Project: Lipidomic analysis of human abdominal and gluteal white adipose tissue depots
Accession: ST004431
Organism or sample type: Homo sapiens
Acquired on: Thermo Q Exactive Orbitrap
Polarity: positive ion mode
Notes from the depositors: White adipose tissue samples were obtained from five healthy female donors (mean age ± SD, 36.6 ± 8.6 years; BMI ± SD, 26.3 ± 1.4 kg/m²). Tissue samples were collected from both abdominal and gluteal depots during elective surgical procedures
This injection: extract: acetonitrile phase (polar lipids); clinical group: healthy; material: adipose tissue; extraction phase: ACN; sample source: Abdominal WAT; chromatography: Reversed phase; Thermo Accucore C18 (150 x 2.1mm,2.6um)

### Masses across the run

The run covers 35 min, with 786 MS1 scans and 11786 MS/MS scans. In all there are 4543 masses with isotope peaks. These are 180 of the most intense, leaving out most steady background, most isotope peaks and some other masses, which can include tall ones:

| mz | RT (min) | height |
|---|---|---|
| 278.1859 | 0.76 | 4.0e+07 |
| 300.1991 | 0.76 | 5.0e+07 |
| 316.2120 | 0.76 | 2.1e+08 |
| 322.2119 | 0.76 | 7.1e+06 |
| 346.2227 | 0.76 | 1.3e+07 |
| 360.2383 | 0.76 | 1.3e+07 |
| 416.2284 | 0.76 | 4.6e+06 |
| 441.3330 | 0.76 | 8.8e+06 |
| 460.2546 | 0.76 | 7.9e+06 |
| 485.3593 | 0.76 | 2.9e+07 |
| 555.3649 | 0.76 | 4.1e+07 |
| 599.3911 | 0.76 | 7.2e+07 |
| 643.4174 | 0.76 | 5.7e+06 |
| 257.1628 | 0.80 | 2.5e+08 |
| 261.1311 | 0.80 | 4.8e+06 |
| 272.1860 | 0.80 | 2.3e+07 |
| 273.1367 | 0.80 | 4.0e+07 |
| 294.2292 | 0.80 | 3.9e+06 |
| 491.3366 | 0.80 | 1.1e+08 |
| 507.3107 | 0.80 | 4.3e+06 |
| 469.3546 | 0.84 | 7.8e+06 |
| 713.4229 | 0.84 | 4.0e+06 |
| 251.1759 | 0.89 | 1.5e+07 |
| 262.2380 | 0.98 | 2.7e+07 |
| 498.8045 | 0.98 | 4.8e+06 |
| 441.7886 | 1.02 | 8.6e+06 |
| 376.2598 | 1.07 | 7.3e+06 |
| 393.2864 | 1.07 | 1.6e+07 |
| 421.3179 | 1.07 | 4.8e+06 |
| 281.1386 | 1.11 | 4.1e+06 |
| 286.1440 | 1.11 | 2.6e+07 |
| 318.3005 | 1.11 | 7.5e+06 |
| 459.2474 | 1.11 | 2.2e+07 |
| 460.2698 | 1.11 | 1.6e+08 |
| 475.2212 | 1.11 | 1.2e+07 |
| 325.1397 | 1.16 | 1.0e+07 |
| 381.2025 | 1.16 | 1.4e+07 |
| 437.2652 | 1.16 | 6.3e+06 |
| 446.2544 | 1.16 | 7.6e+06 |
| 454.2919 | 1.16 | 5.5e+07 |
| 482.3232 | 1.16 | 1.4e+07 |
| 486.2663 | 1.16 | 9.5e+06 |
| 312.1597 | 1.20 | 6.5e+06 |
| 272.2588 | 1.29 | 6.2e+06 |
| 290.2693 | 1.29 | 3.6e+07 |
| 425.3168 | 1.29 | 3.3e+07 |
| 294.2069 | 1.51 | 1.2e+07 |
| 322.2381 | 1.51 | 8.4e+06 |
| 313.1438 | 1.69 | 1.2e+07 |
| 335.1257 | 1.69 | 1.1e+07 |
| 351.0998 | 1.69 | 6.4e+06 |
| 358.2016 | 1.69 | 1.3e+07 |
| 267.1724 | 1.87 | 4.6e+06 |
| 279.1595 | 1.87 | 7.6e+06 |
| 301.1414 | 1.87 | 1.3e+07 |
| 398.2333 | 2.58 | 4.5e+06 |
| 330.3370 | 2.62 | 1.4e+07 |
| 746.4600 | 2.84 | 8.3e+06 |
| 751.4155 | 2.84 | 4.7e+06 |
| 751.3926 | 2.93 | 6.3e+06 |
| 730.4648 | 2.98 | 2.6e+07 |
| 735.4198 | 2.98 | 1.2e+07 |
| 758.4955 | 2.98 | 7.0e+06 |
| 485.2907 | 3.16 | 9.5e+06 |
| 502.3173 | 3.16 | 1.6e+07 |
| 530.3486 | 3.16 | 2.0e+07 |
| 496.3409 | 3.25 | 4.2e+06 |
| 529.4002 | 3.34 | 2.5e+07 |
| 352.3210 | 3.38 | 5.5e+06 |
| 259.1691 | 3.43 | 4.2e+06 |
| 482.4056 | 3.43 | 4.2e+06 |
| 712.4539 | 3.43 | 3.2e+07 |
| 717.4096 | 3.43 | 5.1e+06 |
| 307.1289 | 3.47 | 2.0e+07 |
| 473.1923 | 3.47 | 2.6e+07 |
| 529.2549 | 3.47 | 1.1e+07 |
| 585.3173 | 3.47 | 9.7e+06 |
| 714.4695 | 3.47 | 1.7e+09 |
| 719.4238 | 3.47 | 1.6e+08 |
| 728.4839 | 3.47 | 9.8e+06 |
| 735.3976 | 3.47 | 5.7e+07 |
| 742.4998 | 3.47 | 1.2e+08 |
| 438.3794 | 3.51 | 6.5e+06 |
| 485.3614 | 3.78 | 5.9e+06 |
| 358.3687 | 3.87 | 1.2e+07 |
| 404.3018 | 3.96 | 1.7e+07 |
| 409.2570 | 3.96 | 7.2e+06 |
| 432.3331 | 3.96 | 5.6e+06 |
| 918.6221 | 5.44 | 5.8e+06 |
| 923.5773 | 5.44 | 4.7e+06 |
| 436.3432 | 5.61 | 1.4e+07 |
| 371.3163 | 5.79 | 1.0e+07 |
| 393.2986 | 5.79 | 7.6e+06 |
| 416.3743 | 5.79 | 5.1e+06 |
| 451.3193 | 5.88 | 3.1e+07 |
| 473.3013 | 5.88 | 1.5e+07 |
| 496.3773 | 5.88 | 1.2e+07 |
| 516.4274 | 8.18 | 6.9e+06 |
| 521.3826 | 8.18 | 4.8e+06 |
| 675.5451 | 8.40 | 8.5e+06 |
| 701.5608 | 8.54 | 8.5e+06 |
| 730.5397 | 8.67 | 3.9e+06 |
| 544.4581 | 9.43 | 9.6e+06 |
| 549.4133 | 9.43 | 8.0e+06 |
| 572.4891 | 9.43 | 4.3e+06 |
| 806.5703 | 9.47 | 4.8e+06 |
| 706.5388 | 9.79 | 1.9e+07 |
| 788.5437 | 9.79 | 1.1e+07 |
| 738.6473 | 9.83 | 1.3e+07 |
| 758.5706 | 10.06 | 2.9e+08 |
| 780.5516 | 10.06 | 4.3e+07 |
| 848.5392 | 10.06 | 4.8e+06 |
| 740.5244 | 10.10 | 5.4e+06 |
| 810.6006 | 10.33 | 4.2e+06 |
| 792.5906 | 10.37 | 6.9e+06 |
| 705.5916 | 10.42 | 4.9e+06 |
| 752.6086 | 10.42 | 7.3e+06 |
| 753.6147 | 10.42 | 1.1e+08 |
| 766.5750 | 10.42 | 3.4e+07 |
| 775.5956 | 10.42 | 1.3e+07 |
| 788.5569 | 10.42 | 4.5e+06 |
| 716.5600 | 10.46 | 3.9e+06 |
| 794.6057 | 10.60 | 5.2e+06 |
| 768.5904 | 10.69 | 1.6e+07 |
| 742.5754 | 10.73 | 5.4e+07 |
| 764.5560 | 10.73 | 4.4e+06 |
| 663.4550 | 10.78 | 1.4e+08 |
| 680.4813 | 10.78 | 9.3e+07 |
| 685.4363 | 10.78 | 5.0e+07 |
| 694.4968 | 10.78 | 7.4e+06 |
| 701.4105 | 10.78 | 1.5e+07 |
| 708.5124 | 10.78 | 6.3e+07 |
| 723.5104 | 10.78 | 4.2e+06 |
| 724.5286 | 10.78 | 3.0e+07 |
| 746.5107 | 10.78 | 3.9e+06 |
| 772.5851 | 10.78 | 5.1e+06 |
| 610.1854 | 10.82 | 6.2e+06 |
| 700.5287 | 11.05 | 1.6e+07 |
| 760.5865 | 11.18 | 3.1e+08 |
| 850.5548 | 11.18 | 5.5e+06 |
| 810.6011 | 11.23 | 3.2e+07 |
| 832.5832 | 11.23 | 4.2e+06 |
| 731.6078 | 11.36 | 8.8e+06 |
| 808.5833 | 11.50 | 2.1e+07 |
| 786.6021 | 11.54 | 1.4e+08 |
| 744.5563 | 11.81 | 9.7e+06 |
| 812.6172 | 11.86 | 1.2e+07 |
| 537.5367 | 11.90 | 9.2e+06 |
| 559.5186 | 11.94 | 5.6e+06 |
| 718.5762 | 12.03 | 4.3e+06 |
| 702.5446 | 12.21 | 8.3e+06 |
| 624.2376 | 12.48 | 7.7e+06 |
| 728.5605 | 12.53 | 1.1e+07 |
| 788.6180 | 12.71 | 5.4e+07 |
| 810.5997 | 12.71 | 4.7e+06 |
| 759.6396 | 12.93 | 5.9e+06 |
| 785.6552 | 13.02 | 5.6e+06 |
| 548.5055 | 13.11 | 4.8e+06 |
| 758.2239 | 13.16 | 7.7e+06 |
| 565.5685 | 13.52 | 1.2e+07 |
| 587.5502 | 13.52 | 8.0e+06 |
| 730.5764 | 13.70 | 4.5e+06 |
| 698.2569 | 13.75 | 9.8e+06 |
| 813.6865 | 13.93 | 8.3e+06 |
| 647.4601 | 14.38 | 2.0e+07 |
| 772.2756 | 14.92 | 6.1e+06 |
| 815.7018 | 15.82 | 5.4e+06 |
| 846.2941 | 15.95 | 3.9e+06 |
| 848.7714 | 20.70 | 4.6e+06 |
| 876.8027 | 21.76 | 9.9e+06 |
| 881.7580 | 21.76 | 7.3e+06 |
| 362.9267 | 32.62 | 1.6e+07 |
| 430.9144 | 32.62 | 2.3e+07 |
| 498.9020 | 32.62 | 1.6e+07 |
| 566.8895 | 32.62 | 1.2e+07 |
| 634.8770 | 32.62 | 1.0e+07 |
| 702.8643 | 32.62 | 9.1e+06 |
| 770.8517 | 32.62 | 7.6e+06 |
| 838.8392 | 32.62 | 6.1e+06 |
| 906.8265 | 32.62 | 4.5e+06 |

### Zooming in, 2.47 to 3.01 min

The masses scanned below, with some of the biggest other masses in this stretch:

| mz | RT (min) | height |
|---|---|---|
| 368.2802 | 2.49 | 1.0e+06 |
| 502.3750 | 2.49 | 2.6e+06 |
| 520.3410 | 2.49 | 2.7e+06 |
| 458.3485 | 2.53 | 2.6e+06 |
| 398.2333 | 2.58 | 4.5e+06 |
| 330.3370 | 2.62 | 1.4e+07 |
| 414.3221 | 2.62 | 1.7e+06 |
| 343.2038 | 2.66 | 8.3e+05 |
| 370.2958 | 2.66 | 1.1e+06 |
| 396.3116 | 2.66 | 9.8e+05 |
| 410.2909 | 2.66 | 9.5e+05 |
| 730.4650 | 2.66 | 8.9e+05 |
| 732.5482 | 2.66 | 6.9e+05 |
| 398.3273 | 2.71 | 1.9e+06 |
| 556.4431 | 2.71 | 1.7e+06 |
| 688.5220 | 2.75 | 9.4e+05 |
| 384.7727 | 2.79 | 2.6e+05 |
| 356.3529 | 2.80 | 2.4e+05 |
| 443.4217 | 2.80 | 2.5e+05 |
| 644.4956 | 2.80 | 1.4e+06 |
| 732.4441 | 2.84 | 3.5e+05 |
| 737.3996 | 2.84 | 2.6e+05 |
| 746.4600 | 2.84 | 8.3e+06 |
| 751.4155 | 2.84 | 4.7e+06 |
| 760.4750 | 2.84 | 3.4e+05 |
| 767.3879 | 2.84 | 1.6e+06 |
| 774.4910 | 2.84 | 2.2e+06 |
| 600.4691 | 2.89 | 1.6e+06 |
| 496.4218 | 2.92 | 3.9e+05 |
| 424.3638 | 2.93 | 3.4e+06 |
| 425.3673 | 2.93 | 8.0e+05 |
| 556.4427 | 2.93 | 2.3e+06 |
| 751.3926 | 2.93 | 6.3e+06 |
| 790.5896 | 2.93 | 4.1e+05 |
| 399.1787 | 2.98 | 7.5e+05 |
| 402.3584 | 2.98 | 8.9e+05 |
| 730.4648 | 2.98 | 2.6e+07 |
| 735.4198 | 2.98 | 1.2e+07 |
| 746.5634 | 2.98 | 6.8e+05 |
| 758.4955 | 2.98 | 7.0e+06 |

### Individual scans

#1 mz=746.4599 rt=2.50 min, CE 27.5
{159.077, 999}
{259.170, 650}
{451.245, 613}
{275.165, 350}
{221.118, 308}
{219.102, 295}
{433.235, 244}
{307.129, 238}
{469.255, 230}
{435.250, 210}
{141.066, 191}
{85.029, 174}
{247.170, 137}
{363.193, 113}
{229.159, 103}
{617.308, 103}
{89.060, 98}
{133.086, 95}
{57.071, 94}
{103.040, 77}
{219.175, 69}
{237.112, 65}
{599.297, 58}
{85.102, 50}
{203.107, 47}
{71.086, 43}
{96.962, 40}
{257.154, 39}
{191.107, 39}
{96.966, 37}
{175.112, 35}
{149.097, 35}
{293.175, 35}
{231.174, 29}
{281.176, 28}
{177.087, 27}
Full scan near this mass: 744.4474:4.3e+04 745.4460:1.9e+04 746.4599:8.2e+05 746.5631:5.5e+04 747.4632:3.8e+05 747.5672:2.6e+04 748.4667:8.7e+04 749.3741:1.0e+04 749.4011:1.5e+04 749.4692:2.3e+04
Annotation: Ion formula probably C40H64N3O10+. (p = 0.50).
Annotated peaks: 57.071 = C4H9+ | 71.086 = C5H11+ | 85.029 = C4H5O2+ | 85.102 = C6H13+ | 103.040 = C4H7O3+ | 141.066 = C6H9N2O2+ | 159.077 = C6H11N2O3+ | 203.107 = C13H15O2+ | 219.102 = C13H15O3+ | 219.175 = C15H23O+ | 221.118 = C13H17O3+ | 229.159 = C16H21O+ | 247.170 = C16H23O2+ | 259.170 = C17H23O2+ | 275.165 = C17H23O3+ | 307.129 = C15H19N2O5+ | 363.193 = C19H27N2O5+ | 433.235 = C23H33N2O6+ | 435.250 = C23H35N2O6+ | 451.245 = C23H35N2O7+ | 469.255 = C23H37N2O8+ | 617.308 = C32H45N2O10+

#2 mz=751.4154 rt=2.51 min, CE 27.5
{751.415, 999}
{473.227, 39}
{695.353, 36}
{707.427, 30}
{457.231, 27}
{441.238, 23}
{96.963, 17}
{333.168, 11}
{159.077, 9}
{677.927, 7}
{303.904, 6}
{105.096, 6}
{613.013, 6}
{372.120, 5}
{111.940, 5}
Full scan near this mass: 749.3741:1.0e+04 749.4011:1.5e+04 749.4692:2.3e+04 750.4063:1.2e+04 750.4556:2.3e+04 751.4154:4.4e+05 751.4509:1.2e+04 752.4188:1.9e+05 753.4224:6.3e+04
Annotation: Comes out with scan 1, and the two masses fit one molecule, C40H60N2O10, as [M+NH4]+ there and [M+Na]+ here. Without that clue: Losses from the precursor: CO2 to 707.427, C4H8 to 695.353. Small ions: 159.077 C6H11N2O3+. No formula scored well. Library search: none.

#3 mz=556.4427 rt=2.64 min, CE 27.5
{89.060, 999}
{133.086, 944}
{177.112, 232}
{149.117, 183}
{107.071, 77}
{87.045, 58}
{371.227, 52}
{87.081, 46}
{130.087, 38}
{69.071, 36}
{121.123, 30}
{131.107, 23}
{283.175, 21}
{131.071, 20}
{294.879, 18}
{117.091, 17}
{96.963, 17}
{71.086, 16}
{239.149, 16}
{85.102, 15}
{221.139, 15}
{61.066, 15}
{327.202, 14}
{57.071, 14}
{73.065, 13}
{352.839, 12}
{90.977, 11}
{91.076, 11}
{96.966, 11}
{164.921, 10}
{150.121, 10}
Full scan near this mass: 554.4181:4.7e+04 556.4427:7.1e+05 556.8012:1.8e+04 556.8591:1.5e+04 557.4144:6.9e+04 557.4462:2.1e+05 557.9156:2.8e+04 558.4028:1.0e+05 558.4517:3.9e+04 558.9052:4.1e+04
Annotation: Tentatively Octaethylene glycol monododecyl ether, CCCCCCCCCCCCOCCOCCOCCOCCOCCOCCOCCOCCO or a related isomer (C28H58O9, [M+NH4]+). (p = 0.70).
Annotated peaks: 87.045 = C4H7O2+ | 87.081 = C5H11O+ | 89.060 = C4H9O2+ | 107.071 = C4H11O3+ | 133.086 = C6H13O3+ | 149.117 = C7H17O3+ | 177.112 = C8H17O4+

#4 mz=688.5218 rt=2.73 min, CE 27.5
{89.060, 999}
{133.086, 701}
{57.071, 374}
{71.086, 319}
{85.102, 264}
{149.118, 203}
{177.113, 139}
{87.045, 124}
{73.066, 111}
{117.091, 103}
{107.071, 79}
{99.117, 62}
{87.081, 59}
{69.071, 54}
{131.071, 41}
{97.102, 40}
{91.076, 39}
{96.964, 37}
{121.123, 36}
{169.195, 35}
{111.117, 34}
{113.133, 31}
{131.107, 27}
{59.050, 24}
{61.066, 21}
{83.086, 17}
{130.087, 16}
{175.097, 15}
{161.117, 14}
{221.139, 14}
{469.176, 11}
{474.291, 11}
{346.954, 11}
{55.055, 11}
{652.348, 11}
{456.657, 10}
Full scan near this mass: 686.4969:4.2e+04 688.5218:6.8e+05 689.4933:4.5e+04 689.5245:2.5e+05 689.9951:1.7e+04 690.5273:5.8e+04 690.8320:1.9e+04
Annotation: Tentatively CCCCCCCCCCCCOCCOCCOCCOCCOCCOCCOCCOCCOCCOCCOCCO or a related isomer (C34H70O12, [M+NH4]+). (p = 0.56).
Annotated peaks: 57.071 = C4H9+ | 69.071 = C5H9+ | 71.086 = C5H11+ | 73.066 = C4H9O+ | 85.102 = C6H13+ | 87.045 = C4H7O2+ | 87.081 = C5H11O+ | 89.060 = C4H9O2+ | 99.117 = C7H15+ | 107.071 = C4H11O3+ | 117.091 = C6H13O2+ | 131.071 = C6H11O3+ | 133.086 = C6H13O3+ | 149.118 = C7H17O3+ | 177.113 = C8H17O4+

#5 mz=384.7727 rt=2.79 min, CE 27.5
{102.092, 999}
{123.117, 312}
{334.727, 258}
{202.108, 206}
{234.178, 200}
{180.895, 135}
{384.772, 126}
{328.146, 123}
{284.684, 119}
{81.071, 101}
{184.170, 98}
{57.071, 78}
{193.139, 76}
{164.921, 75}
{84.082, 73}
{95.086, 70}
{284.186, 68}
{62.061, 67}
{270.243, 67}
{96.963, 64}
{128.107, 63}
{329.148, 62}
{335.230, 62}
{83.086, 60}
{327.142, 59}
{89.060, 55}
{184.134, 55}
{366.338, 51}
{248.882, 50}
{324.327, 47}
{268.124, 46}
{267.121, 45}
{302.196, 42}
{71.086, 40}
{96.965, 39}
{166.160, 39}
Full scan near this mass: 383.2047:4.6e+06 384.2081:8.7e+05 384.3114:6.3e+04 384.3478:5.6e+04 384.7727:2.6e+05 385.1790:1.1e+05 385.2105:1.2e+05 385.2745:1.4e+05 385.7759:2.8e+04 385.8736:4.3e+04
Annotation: Small ions: 128.107 C7H14NO+, 123.117 C9H15+, 102.092 C5H12NO+, 95.086 C7H11+, 89.060 C4H9O2+, 84.082 C5H10N+, 83.086 C6H11+, 81.071 C6H9+. No formula scored well. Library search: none. The spectrum may be mixed.

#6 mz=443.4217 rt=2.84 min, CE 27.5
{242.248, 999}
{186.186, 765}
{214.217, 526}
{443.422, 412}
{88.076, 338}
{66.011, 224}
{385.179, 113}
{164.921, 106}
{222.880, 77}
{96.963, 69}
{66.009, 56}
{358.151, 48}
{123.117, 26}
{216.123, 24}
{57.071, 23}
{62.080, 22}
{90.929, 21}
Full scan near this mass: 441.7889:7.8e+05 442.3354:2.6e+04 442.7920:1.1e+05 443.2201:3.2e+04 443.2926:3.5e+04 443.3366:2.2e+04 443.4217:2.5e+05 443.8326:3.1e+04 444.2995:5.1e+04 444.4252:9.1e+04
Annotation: Candidate ion formulas, none certain: C26H55N2O3+, score 0.84. Top candidate: [M+H]+ of C26H54N2O3. If C26H55N2O3+: assigned product ions: 242.248 C15H32NO+, 214.217 C13H28NO+, 186.186 C11H24NO+, 88.076 C4H10NO+. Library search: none.

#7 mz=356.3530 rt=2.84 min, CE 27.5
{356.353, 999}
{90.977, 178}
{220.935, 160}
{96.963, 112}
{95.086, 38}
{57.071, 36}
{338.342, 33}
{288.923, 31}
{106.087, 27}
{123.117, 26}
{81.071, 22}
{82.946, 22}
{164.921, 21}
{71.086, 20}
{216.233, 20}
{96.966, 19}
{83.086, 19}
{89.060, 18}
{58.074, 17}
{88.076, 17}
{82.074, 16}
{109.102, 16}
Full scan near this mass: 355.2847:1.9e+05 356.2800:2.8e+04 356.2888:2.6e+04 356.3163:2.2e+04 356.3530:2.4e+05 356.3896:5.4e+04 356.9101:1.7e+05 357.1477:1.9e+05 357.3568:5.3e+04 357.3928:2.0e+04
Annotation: Ion formula probably C22H46NO2+.

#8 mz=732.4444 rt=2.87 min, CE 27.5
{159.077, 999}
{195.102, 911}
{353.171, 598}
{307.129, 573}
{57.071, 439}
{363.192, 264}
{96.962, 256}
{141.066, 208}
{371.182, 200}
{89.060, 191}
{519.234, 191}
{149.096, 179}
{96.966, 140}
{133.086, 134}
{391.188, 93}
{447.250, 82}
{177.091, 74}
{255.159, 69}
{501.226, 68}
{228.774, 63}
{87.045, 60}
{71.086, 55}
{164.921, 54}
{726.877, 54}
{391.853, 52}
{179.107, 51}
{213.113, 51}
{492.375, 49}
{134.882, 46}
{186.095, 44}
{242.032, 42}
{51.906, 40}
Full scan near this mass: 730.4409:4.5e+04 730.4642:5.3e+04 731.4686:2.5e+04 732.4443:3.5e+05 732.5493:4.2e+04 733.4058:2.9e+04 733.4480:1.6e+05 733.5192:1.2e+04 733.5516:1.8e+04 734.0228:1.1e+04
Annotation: Small ions: 159.077 C6H11N2O3+, 149.096 C10H13O+, 141.066 C6H9N2O2+, 133.086 C6H13O3+, 89.060 C4H9O2+, 87.045 C4H7O2+. Possible markers: 89.060 (polyethylene glycol unit). Candidate ion formulas, none certain: C39H62N3O10+, score 0.29. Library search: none.

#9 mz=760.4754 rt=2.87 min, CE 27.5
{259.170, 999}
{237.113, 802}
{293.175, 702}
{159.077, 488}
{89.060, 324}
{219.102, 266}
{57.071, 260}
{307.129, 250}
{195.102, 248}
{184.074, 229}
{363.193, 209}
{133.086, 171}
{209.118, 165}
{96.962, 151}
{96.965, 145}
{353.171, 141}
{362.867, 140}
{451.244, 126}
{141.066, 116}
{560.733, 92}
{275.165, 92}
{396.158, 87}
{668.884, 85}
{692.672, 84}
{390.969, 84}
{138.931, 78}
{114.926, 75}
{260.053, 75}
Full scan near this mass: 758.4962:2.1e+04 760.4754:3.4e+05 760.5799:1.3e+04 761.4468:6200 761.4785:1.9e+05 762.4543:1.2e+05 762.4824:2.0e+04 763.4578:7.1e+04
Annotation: Small ions: 159.077 C6H11N2O3+, 141.066 C6H9N2O2+, 133.086 C6H13O3+, 89.060 C4H9O2+. Possible markers: 133.086 (polyethylene glycol unit), 89.060 (polyethylene glycol unit). No formula scored well. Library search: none.

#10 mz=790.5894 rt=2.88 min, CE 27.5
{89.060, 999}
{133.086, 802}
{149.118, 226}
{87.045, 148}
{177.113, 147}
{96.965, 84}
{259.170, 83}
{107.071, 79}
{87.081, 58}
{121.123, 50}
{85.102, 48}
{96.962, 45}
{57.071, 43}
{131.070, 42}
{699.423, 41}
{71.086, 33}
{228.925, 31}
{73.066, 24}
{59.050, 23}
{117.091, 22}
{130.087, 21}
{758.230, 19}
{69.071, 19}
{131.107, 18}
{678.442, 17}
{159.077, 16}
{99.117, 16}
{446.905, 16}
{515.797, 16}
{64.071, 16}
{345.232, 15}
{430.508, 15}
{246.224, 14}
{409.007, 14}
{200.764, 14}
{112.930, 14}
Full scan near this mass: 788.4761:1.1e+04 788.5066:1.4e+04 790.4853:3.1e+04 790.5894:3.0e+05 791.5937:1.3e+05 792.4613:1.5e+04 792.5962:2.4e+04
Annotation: Ion formula probably C39H84NO14+. (p = 0.58).
Annotated peaks: 57.071 = C4H9+ | 85.102 = C6H13+ | 87.045 = C4H7O2+ | 87.081 = C5H11O+ | 89.060 = C4H9O2+ | 107.071 = C4H11O3+ | 131.070 = C6H11O3+ | 133.086 = C6H13O3+ | 149.118 = C7H17O3+ | 177.113 = C8H17O4+ | 259.170 = C17H23O2+
Candidates for C39H80O14 [M+NH4]+, with the chance of each: 0.47 CCCCCCCCCCCCCOCCOCCOCCOCCOCCOCCOCCOCCOCCOCCOCCOCCOCCO | 0.53 other

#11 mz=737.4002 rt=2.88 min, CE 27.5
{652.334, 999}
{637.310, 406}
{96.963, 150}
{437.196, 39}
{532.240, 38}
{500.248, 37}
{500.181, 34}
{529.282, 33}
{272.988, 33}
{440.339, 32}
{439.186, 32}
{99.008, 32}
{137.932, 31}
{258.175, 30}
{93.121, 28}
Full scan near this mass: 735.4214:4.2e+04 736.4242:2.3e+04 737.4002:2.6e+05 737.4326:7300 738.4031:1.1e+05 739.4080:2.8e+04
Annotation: Candidate ion formulas, none certain: C39H58N2NaO10+, score 0.28. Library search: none.

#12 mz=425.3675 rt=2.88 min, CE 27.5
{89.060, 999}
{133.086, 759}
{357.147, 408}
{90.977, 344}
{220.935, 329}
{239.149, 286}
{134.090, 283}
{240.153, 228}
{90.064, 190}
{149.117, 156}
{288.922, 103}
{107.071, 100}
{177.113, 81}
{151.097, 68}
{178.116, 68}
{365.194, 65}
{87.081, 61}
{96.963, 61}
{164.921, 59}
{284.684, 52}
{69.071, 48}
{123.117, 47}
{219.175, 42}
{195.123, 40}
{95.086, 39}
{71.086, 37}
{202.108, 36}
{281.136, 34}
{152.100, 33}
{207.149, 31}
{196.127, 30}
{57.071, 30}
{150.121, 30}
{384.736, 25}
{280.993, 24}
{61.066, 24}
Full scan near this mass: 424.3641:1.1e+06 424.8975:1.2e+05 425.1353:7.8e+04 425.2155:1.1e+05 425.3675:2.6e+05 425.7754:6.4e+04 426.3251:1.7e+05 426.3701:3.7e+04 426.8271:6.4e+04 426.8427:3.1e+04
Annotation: [M+NH4]+ of C22H46O6; probably Laureth-5, CCCCCCCCCCCCOCCOCCOCCOCCOCCO or a near isomer. The selected precursor is its M+1 isotope peak. (p = 0.73) The spectrum may be mixed.

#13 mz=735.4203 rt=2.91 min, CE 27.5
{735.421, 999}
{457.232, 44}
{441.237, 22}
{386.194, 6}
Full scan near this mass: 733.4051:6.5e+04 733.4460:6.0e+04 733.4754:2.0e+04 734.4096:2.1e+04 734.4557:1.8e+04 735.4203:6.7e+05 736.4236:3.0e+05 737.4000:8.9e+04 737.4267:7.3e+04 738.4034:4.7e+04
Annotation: C40H60N2NaO9+; most likely C40H60N2O9 as [M+Na]+. No structure assigned. (p = 0.72).
Annotated peaks: 386.194 = C20H29NNaO5+ | 441.237 = C23H34N2NaO5+ | 457.232 = C23H34N2NaO6+ | 735.421 = C40H60N2NaO9+ precursor
Candidates for C40H60N2O9 [M+Na]+, with the chance of each: 0.04 CC(C)(C)c1cc(CCC(=O)OCCNC(=O)C(=O)NCCOC(=O)CCc2cc(C(C)(C)C)c(O)c(C(C)(C)CO)c2)cc(C(C)(C)C)c1O (in silico) | 0.04 CC(C)(C)c1cc(CCC(=O)OCCNC(=O)C(=O)NCCOC(=O)CCc2cc(C(C)(C)C)c(O)c(C(C)(C)C)c2O)cc(C(C)(C)C)c1O (in silico) | 0.03 CC(C)(C)c1cc(CCC(=O)OCCNC(=O)C(=O)NCCOC(=O)C(O)Cc2cc(C(C)(C)C)c(O)c(C(C)(C)C)c2)cc(C(C)(C)C)c1O (in silico) | 0.89 other

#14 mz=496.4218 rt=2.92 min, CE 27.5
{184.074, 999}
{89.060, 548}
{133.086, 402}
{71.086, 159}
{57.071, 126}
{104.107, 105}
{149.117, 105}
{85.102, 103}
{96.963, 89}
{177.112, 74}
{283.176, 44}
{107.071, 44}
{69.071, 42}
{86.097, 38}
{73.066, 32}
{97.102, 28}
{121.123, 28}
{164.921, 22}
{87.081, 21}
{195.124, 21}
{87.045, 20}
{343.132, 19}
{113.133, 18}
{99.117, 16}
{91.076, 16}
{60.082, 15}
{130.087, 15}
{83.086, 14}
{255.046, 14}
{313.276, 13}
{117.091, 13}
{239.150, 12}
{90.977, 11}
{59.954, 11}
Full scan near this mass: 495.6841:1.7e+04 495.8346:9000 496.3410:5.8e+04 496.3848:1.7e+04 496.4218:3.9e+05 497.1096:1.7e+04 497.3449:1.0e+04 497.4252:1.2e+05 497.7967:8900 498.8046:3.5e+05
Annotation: Small ions: 149.117 C7H17O3+, 133.086 C6H13O3+, 104.107 C5H14NO+, 89.060 C4H9O2+, 85.102 C6H13+. Possible markers: 133.086 (polyethylene glycol unit), 89.060 (polyethylene glycol unit). No formula scored well. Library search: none.

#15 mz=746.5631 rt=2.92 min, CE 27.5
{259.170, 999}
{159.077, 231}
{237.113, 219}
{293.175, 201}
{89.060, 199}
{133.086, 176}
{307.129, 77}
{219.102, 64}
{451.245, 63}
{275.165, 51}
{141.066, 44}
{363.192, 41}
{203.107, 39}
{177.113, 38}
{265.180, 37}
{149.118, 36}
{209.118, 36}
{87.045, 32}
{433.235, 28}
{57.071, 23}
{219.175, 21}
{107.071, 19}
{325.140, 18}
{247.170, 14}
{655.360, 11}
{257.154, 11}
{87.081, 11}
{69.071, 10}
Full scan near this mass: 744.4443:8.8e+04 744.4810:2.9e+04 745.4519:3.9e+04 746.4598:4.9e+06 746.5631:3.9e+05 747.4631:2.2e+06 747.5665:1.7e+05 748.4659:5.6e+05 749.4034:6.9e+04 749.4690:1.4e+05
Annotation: Ion formula probably C37H80NO13+. This scan alone may not settle the call. (p = 0.73) The spectrum may be mixed.
Annotated peaks: 89.060 = C4H9O2+ | 133.086 = C6H13O3+ | 219.102 = C13H15O3+ | 237.113 = C13H17O4+ | 259.170 = C17H23O2+ | 275.165 = C17H23O3+ | 293.175 = C17H25O4+
Candidates for C37H76O13 [M+NH4]+, with the chance of each: 0.12 CCCCCCCCCCCCCOCCOCCOCCOCCOCCOCCOCCOCCOCCOCCOCCOCCO | 0.04 CCCCCCCCCCOCCOCCOCCOCCOCCOCCOCCOCCOCCOCCOCCOCCOC(C)C | 0.84 other

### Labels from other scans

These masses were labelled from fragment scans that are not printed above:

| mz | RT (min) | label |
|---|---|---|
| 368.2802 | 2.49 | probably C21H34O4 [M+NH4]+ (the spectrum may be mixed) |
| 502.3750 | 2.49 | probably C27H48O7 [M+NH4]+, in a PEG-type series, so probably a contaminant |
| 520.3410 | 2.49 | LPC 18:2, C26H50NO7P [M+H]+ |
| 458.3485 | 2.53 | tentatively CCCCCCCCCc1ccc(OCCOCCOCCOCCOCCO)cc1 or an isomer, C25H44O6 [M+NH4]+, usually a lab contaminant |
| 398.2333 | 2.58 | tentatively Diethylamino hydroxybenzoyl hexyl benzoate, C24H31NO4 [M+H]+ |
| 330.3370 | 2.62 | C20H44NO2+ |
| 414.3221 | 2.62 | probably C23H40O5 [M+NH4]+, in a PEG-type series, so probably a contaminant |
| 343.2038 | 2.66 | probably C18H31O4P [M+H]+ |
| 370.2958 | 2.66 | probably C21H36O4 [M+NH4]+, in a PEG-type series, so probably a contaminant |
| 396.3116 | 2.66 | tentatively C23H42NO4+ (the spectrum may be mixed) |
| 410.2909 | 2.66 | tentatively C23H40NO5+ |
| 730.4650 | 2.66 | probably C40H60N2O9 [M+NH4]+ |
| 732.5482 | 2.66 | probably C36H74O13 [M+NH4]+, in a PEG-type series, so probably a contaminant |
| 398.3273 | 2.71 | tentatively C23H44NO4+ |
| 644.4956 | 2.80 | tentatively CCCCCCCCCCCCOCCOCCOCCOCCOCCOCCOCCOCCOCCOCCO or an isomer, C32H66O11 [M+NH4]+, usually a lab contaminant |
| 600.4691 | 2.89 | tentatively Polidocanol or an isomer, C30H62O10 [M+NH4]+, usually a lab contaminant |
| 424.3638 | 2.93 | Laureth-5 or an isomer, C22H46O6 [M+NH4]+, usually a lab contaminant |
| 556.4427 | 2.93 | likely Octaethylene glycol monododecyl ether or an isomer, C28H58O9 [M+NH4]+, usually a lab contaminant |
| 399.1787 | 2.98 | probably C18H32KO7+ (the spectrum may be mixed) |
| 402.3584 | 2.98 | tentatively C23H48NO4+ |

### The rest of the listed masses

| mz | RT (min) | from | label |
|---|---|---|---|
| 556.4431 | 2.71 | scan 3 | tentatively Octaethylene glycol monododecyl ether or an isomer, C28H58O9 [M+NH4]+, usually a lab contaminant |
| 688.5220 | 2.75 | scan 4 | tentatively CCCCCCCCCCCCOCCOCCOCCOCCOCCOCCOCCOCCOCCOCCOCCO or an isomer, C34H70O12 [M+NH4]+, usually a lab contaminant |
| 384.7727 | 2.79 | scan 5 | unknown |
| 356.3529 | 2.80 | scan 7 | tentatively C22H46NO2+ |
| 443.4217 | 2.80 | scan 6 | unknown |
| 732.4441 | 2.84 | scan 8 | unknown |
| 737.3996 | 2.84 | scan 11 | unknown |
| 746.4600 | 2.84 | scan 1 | tentatively C40H64N3O10+, which with 751.4155 and 767.3879 fits [M+NH4]+ of C40H60N2O10 |
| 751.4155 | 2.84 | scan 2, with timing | probably [M+Na]+ of the molecule that gives 746.4600 (tentatively C40H60N2O10) |
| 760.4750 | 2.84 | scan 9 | unknown |
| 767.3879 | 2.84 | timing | probably [M+K]+ of the molecule that gives 746.4600 (tentatively C40H60N2O10) |
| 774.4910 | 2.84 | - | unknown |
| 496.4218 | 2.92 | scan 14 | unknown |
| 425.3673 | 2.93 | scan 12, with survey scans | probably an isotope peak of 424.3638 |
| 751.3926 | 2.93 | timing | probably [M+K]+ of the molecule that gives 735.4198 (C40H60N2O9) |
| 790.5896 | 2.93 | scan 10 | tentatively C39H84NO14+ |
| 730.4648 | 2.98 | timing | probably [M+NH4]+ of the molecule that gives 735.4198 (C40H60N2O9) |
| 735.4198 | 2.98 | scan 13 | probably C40H60N2O9 [M+Na]+ |
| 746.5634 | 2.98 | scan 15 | tentatively C37H80NO13+ (the spectrum may be mixed) |
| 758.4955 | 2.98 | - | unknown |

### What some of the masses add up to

- At 2.84 min, 3 masses probably come from one molecule, C40H60N2O10: 746.4600 [M+NH4]+, 751.4155 [M+Na]+ and 767.3879 [M+K]+.
- At 2.98 min, 3 masses probably come from one molecule, C40H60N2O9: 735.4198 [M+Na]+, 730.4648 [M+NH4]+ and 751.3926 [M+K]+.